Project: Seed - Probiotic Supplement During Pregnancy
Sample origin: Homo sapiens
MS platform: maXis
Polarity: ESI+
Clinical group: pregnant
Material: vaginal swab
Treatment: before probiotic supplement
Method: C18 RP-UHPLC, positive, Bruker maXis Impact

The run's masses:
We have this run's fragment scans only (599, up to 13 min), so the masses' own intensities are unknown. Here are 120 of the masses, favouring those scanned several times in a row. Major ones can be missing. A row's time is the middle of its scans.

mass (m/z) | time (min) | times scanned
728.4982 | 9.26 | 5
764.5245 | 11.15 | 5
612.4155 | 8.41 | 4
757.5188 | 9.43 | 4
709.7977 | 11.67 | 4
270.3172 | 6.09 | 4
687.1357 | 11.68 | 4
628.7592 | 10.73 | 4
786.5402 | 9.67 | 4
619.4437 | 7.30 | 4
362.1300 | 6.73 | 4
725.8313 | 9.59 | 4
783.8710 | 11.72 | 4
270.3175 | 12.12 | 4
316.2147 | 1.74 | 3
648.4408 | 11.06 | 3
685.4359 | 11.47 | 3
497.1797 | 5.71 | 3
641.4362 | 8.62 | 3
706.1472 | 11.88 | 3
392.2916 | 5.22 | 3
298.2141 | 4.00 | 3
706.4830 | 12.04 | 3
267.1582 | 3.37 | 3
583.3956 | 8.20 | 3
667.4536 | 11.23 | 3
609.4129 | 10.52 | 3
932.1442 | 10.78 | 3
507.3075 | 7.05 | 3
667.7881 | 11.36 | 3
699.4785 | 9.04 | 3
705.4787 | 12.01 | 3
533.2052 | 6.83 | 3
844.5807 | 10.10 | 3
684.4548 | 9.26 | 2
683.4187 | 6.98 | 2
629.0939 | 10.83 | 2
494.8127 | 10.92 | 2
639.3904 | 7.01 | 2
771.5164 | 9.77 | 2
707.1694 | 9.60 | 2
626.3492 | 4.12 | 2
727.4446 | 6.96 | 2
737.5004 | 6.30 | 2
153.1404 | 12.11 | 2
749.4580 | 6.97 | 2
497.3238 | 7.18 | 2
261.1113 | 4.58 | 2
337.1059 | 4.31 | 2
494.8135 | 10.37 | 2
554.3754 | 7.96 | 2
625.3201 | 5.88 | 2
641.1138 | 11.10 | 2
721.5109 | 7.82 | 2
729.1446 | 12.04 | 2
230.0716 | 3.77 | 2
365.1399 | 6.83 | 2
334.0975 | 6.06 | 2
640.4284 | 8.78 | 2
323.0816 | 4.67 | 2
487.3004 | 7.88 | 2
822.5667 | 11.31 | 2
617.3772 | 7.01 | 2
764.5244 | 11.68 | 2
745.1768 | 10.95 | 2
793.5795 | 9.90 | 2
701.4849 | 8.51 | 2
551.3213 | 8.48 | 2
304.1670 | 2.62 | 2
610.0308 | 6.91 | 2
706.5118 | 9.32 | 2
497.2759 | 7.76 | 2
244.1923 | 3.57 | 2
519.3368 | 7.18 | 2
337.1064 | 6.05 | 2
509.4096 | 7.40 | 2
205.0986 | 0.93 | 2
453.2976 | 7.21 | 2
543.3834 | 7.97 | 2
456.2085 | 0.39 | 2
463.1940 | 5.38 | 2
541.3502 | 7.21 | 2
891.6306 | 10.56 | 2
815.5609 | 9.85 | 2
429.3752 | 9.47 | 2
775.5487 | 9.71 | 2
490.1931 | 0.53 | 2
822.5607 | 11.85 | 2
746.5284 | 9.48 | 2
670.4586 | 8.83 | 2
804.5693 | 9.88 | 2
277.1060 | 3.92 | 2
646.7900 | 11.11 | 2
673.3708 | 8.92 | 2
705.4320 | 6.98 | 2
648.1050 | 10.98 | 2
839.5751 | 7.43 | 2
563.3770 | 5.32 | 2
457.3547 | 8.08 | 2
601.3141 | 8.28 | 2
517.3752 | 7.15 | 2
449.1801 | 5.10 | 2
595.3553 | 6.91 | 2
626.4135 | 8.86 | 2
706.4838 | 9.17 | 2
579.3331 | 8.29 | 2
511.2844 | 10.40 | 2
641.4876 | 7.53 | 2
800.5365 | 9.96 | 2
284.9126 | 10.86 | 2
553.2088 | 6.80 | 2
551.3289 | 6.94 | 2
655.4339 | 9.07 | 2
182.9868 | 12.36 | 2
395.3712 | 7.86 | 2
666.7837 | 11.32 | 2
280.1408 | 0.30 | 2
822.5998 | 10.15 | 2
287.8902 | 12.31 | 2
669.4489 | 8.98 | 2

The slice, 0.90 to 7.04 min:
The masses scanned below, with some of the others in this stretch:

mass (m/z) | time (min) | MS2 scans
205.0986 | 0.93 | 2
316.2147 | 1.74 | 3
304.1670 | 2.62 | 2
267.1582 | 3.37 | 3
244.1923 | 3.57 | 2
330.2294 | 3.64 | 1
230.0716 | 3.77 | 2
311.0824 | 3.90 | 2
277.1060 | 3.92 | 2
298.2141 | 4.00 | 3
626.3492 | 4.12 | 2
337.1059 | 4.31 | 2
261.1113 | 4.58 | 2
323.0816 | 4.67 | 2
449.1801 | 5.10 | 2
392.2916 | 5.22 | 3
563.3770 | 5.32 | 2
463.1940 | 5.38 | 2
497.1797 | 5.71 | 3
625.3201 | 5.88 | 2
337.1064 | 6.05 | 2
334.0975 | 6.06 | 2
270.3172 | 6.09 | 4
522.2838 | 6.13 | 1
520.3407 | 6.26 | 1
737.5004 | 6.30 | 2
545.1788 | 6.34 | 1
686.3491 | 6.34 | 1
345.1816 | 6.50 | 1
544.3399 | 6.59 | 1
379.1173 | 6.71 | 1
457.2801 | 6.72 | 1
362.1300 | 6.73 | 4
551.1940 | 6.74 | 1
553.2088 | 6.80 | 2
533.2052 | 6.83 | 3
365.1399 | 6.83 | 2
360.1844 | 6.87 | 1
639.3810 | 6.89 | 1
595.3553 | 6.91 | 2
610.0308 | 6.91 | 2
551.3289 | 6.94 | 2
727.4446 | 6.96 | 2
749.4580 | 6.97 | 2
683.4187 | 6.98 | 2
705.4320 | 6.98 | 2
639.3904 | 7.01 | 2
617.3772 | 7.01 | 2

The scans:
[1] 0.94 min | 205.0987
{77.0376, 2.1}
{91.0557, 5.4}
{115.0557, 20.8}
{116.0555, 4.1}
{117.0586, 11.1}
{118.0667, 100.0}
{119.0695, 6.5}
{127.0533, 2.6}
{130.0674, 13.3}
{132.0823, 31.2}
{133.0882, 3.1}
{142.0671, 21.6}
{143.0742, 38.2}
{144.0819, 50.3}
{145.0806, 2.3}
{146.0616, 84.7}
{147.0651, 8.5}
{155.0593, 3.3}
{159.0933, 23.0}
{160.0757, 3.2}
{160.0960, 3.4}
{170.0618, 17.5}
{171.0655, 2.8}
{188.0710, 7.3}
Putatively Tryptophan (C11H12N2O2, [M+H]+): NC(Cc1c[nH]c2ccccc12)C(=O)O A positional isomer or stereoisomer could give the same spectrum. (Organoheterocyclic compounds / Indoles and derivatives).
Fragment ions: 91.0557 C7H7+ | 115.0557 C9H7+ (loss of C2H6N2O2) | 118.0667 C8H8N+ (piece *c1c[nH]c2ccccc12) | 127.0533 C5H7N2O2+ (loss of C6H6) | 130.0674 C9H8N+ indolylmethyl (quinolinium) | 132.0823 C9H10N+ (piece *Cc1c[nH]c2ccccc12) | 142.0671 C10H8N+ (loss of CH5NO2) | 144.0819 C10H10N+ (loss of CH3NO2) | 146.0616 C9H8NO+ (loss of C2H5NO) | 159.0933 C10H11N2+ tryptophan immonium | 170.0618 C11H8NO+ (loss of H2O + NH3) | 188.0710 C11H10NO2+ (loss of NH3)

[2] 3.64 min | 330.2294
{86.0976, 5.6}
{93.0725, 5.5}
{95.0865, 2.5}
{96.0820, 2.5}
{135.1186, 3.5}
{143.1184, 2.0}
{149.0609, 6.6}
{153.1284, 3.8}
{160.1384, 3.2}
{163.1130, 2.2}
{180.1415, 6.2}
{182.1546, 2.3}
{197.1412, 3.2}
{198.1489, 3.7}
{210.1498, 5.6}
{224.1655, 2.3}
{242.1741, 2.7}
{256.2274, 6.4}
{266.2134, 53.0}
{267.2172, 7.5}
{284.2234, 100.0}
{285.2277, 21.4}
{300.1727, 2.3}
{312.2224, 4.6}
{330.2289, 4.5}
C17H32NO5+; most likely C17H31NO5 as [M+H]+. No structure assigned.
Fragment ions: 86.0976 C5H12N+ | 93.0725 C7H9+ | 149.0609 C9H9O2+ | 180.1415 C11H18NO+ | 210.1498 C12H20NO2+ | 256.2274 C15H30NO2+ (loss of C2H2O3) | 266.2134 C16H28NO2+ (loss of CH2O2 + H2O) | 284.2234 C16H30NO3+ (loss of CH2O2) | 312.2224 C17H30NO4+ (loss of H2O) | 330.2289 C17H32NO5+ (precursor)

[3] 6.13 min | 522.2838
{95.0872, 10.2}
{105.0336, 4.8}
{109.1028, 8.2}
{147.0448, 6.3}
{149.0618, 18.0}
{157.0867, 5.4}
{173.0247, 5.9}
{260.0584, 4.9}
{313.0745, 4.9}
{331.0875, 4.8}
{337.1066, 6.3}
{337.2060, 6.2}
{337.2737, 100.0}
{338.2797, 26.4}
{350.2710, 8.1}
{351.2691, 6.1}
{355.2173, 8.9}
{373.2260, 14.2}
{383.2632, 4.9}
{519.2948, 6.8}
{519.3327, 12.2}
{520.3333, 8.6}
Ion formula probably C24H45NO9P+. Class: Glycerophospholipids.
Fragment ions: 95.0872 C7H11+ | 105.0336 C7H5O+ | 109.1028 C8H13+ | 147.0448 C9H7O2+ | 149.0618 C9H9O2+ | 157.0867 C8H13O3+ | 313.0745 C10H18O9P+ | 337.1066 C13H22O8P+ | 337.2060 C19H29O5+ | 337.2737 C21H37O3+ | 350.2710 C21H36NO3+ | 351.2691 C18H40O4P+ | 355.2173 C19H31O6+

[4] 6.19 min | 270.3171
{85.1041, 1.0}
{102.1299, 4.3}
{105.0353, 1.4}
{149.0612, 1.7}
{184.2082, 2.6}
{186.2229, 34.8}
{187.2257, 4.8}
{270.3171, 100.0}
Ion formula C18H40N+; adduct and structure open. Class: Organonitrogen compounds.
Fragment ions: 102.1299 C6H16N+ | 184.2082 C12H26N+ (loss of C6H14) | 186.2229 C12H28N+ (loss of C6H12) | 270.3171 C18H40N+ (precursor)

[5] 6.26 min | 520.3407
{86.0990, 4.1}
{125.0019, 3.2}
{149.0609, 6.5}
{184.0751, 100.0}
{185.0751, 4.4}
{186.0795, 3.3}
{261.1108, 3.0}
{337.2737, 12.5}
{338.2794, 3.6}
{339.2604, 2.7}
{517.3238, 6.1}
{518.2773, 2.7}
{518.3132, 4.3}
Probably LPC 18:2, C26H50NO7P, as [M+H]+.
Fragment ions: 86.0990 C5H12N+ | 149.0609 C9H9O2+ | 184.0751 C5H15NO4P+ | 337.2737 C21H37O3+

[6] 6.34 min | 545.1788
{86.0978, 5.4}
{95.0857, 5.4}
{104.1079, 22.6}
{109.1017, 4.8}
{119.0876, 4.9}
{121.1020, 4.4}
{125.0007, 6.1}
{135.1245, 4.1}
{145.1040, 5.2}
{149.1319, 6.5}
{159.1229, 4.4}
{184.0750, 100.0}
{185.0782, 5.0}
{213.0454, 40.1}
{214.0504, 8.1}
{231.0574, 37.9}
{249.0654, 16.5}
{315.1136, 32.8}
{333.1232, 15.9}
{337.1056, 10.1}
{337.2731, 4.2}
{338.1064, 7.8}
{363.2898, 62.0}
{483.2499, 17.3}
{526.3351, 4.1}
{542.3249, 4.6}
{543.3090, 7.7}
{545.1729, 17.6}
Small ions: 104.1079 C5H14NO+, 86.0978 C5H12N+. Commonly read as 104.1079 (choline), though other structures fit.

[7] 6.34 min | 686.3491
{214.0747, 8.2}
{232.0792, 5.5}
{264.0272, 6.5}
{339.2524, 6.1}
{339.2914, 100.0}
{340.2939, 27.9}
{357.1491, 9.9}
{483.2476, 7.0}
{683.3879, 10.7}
Unassigned.

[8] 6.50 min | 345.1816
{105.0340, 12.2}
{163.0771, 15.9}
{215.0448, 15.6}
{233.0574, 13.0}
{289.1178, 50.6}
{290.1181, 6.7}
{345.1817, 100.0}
C15H31NaO5P+; most likely C15H31O5P as [M+Na]+. No structure assigned. Class: Organic phosphonic acids and derivatives.
Structure candidates for C15H31O5P [M+Na]+, most likely first: butyl 3-dibutoxyphosphorylpropanoate, CCCCOC(=O)CCP(=O)(OCCCC)OCCCC 46% | butyl 2-dibutoxyphosphorylpropanoate, CCCCOC(=O)C(C)P(=O)(OCCCC)OCCCC 7% | not listed 47%
Fragment ions: 163.0771 C10H11O2+ | 215.0448 C7H13NaO4P+ | 233.0574 C7H15NaO5P+ | 289.1178 C11H23NaO5P+ (loss of C4H8) | 345.1817 C15H31NaO5P+ (precursor)

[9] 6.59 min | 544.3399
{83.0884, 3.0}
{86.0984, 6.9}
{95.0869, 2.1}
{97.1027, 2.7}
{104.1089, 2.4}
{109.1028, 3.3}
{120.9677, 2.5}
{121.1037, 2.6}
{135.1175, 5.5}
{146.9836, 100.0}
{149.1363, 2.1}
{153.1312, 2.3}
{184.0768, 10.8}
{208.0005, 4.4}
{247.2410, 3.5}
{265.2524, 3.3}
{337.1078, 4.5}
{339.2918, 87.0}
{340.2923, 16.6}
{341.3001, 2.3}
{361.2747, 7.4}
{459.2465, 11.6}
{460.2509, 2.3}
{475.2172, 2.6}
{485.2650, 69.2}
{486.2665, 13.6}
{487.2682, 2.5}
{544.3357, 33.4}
C26H52NNaO7P+; most likely C26H52NO7P as [M+Na]+. No structure assigned. Class: Glycerophospholipids.
Fragment ions: 86.0984 C5H12N+ | 146.9836 C2H5NaO4P+ | 485.2650 C23H43NaO7P+ (loss of C3H9N)

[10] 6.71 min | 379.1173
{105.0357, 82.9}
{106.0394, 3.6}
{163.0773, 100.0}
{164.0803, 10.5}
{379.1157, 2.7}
C20H20NaO6+; most likely C20H20O6 as [M+Na]+. No structure assigned. Class: Benzene and substituted derivatives. A better scan would help confirm this.
Fragment ions: 105.0357 C7H5O+ | 163.0773 C10H11O2+ | 379.1157 C20H20NaO6+ (precursor)

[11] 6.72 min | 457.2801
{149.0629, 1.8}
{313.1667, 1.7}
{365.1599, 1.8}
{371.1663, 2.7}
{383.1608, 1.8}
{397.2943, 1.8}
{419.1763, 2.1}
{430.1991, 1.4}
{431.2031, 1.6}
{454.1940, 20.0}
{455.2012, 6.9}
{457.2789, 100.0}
Ion formula probably C22H42NaO8+.

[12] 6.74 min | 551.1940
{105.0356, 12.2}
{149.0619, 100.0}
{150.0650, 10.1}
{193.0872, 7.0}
Ion formula C30H31O10+; adduct and structure open. Class: Benzene and substituted derivatives.
Fragment ions: 105.0356 C7H5O+ | 149.0619 C9H9O2+ | 193.0872 C11H13O3+

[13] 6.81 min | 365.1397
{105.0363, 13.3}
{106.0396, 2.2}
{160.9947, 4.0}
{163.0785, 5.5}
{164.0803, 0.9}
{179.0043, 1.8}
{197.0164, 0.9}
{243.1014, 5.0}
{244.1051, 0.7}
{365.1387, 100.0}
Tentatively Di(propylene glycol) dibenzoate, CC(COCC(C)OC(=O)c1ccccc1)OC(=O)c1ccccc1 (C20H22O5, [M+Na]+). Class: Benzene and substituted derivatives.
Structure candidates for C20H22O5 [M+Na]+, most likely first: Di(propylene glycol) dibenzoate, CC(COCC(C)OC(=O)c1ccccc1)OC(=O)c1ccccc1 54% | 2-(2-benzoyloxypropoxy)propyl benzoate, CC(COC(=O)c1ccccc1)OCC(C)OC(=O)c1ccccc1 16% | 2-(1-benzoyloxypropan-2-yloxy)propyl benzoate, CC(COC(=O)c1ccccc1)OC(C)COC(=O)c1ccccc1 7% | not listed 23%
Fragment ions: 105.0363 C7H5O+ | 163.0785 C10H11O2+ | 365.1387 C20H22NaO5+ (precursor)

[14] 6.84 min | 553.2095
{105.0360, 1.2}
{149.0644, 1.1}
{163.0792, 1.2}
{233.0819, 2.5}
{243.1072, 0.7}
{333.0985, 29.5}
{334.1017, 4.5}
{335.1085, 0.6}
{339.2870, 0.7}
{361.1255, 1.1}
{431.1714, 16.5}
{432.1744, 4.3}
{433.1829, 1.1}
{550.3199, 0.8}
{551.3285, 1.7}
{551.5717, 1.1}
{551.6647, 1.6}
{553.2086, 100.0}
Ion formula probably C28H34NaO10+. A better scan would help confirm this.
Structure candidates for C28H34O10 [M+Na]+, most likely first: bis[2-(2-benzoyloxyethoxy)ethyl] hexanedioate, O=C(CCCCC(=O)OCCOCCOC(=O)c1ccccc1)OCCOCCOC(=O)c1ccccc1 34% | not listed 66%
Fragment ions: 105.0360 C7H5O+ | 553.2086 C28H34NaO10+ (precursor)

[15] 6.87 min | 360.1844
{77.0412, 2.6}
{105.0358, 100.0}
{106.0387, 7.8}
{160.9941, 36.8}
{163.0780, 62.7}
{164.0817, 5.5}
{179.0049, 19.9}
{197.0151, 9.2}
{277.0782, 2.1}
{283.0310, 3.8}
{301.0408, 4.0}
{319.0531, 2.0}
Elutes with scan 13, and the two masses fit one molecule, C20H22O5, as [M+Na]+ there and [M+NH4]+ here. The ion is then C20H26NO5+.
Structure candidates for C20H22O5 [M+NH4]+, most likely first: Di(propylene glycol) dibenzoate, CC(COCC(C)OC(=O)c1ccccc1)OC(=O)c1ccccc1 29% | 2-(2-benzoyloxypropoxy)propyl benzoate, CC(COC(=O)c1ccccc1)OCC(C)OC(=O)c1ccccc1 19% | 2-(1-benzoyloxypropan-2-yloxy)propyl benzoate, CC(COC(=O)c1ccccc1)OC(C)COC(=O)c1ccccc1 6% | 3-(3-benzoyloxypropoxy)propyl benzoate, O=C(OCCCOCCCOC(=O)c1ccccc1)c1ccccc1 4% | not listed 42%
Fragment ions: 105.0358 C7H5O+ | 163.0780 C10H11O2+

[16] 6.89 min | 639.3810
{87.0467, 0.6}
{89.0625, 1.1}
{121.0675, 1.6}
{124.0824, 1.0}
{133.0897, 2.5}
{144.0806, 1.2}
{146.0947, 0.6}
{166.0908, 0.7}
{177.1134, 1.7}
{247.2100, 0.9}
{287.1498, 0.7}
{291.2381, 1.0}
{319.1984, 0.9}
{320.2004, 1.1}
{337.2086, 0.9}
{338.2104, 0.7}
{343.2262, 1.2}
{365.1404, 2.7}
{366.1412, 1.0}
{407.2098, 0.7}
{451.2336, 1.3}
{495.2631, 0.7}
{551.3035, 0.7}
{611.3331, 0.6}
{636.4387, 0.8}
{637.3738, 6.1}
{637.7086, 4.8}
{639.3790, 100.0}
Small ions: 89.0625 C4H9O2+, 87.0467 C4H7O2+. Commonly read as 89.0625 (polyethylene glycol unit), though other structures fit.

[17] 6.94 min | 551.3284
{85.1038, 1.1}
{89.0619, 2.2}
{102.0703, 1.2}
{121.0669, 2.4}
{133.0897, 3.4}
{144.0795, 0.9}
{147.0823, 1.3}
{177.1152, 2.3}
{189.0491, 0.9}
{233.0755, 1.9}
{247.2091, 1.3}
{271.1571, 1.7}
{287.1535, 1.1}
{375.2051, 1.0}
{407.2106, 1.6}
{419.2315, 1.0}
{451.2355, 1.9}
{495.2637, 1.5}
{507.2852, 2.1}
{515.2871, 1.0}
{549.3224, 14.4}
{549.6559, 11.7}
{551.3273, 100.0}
Small ions: 89.0619 C4H9O2+, 85.1038 C6H13+. Commonly read as 89.0619 (polyethylene glycol unit), though other structures fit.

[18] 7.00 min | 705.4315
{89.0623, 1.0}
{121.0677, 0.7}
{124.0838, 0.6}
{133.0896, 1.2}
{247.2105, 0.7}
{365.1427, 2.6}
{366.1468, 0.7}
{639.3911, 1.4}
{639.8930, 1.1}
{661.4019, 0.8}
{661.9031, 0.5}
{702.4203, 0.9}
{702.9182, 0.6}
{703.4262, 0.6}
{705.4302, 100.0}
Small ions: 89.0623 C4H9O2+. Commonly read as 89.0623 (polyethylene glycol unit), though other structures fit.

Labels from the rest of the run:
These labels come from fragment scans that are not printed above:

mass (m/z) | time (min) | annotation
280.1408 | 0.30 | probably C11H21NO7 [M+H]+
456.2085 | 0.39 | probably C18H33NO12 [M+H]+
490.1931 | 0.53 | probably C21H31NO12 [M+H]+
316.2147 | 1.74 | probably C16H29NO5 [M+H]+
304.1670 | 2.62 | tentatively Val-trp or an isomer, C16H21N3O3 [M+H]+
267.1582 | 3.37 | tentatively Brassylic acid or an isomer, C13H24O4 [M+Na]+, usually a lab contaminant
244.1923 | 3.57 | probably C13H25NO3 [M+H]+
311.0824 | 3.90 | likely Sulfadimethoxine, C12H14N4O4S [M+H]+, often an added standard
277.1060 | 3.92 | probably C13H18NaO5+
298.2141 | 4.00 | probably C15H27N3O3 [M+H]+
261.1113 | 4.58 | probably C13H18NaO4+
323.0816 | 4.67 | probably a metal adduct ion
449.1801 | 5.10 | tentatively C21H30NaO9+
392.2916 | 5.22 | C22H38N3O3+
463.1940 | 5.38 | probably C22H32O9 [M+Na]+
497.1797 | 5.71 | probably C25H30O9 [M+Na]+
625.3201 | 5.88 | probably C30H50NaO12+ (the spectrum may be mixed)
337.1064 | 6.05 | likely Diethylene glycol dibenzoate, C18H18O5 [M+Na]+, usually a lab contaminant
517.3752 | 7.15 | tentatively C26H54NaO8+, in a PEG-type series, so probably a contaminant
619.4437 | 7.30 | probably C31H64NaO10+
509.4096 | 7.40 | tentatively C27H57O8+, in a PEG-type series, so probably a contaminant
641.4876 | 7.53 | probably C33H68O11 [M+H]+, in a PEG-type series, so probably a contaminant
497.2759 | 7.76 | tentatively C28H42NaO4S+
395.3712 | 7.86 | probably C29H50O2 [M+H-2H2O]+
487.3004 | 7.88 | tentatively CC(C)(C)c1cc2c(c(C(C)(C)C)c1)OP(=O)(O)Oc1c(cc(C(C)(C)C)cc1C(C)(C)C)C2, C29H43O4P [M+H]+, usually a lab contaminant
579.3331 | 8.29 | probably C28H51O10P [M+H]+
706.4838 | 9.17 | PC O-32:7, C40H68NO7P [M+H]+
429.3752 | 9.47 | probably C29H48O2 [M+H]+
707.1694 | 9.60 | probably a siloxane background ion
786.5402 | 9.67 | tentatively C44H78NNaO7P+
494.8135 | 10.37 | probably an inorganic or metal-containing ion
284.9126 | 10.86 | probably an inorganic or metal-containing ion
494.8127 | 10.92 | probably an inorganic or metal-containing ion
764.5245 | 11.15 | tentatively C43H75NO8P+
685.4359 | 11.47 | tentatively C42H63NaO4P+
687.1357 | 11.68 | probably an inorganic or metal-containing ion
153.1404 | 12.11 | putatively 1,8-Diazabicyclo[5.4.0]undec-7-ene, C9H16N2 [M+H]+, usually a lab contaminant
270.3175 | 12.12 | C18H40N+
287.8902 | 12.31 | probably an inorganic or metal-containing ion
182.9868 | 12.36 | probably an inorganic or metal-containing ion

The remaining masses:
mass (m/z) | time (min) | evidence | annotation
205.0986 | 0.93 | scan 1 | putatively Tryptophan, C11H12N2O2 [M+H]+
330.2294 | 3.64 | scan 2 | probably C17H31NO5 [M+H]+
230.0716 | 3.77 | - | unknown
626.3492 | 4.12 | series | likely an ethoxylated polymer, one of a series 44.026 Da apart in neutral mass
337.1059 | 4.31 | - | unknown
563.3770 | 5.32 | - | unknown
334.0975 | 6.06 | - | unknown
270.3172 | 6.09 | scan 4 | C18H40N+
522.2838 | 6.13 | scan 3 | tentatively C24H45NO9P+
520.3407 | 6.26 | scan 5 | likely LPC 18:2, C26H50NO7P [M+H]+
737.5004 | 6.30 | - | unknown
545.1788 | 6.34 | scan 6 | unknown
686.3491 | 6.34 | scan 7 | unknown
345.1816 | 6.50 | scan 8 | probably C15H31O5P [M+Na]+
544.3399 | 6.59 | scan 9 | probably C26H52NO7P [M+Na]+
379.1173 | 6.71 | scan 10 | probably C20H20O6 [M+Na]+
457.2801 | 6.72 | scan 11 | tentatively C22H42NaO8+
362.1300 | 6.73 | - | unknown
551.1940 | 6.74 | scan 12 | C30H31O10+
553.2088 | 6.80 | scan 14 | tentatively C28H34NaO10+
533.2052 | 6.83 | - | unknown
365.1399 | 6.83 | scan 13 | tentatively Di(propylene glycol) dibenzoate, C20H22O5 [M+Na]+, usually a lab contaminant
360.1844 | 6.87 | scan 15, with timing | probably [M+NH4]+ of the molecule that gives 365.1399 (tentatively Di(propylene glycol) dibenzoate), usually a lab contaminant
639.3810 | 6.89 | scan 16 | unknown
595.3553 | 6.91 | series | likely an ethoxylated polymer, one of a series 44.026 Da apart in neutral mass
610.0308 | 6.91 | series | likely an ethoxylated polymer, one of a series 44.026 Da apart in neutral mass
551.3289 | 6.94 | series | likely an ethoxylated polymer, one of a series 44.026 Da apart in neutral mass
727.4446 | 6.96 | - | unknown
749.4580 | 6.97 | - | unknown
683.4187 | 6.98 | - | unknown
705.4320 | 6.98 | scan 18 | unknown
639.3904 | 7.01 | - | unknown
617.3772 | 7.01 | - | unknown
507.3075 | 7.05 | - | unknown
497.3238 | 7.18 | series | likely an ethoxylated polymer, one of a series 44.026 Da apart in neutral mass
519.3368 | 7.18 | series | likely an ethoxylated polymer, one of a series 44.026 Da apart in neutral mass
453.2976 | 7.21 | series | likely an ethoxylated polymer, one of a series 44.026 Da apart in neutral mass
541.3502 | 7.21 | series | likely an ethoxylated polymer, one of a series 44.026 Da apart in neutral mass
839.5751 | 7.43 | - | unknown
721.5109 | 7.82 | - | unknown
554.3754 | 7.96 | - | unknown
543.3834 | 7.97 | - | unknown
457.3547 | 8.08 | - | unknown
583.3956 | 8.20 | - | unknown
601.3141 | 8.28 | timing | probably [M+Na]+ of the molecule that gives 579.3331 (C28H51O10P)
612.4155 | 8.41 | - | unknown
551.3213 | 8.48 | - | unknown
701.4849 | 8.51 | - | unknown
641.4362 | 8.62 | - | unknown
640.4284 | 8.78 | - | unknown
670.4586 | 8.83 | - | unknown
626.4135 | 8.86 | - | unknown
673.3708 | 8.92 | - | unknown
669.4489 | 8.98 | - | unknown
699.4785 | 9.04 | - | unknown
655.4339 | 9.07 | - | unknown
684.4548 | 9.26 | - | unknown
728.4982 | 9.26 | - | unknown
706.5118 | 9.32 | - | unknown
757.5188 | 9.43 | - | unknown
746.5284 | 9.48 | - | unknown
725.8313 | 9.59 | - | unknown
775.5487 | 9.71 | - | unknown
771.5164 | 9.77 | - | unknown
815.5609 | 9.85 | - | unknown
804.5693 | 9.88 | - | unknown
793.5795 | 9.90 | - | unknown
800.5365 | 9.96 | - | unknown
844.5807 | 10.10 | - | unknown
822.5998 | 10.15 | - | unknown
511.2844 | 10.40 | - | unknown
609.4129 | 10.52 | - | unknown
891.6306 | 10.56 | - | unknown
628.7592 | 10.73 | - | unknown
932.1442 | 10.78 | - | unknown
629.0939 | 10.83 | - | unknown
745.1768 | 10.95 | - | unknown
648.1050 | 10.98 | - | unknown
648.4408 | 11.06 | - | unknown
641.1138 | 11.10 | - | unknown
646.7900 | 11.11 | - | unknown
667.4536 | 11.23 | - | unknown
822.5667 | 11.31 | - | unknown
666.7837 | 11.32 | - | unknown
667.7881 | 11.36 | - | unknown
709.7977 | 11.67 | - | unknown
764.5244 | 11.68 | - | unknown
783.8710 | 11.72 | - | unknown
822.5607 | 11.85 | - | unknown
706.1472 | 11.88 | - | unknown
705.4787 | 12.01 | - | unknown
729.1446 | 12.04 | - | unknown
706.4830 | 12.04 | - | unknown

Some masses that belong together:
- At 6.83 min, 2 masses probably come from one molecule, tentatively Di(propylene glycol) dibenzoate (C20H22O5), usually a lab contaminant: 365.1399 [M+Na]+ and 360.1844 [M+NH4]+.
- At 8.29 min, 2 masses probably come from one molecule, C28H51O10P: 579.3331 [M+H]+ and 601.3141 [M+Na]+.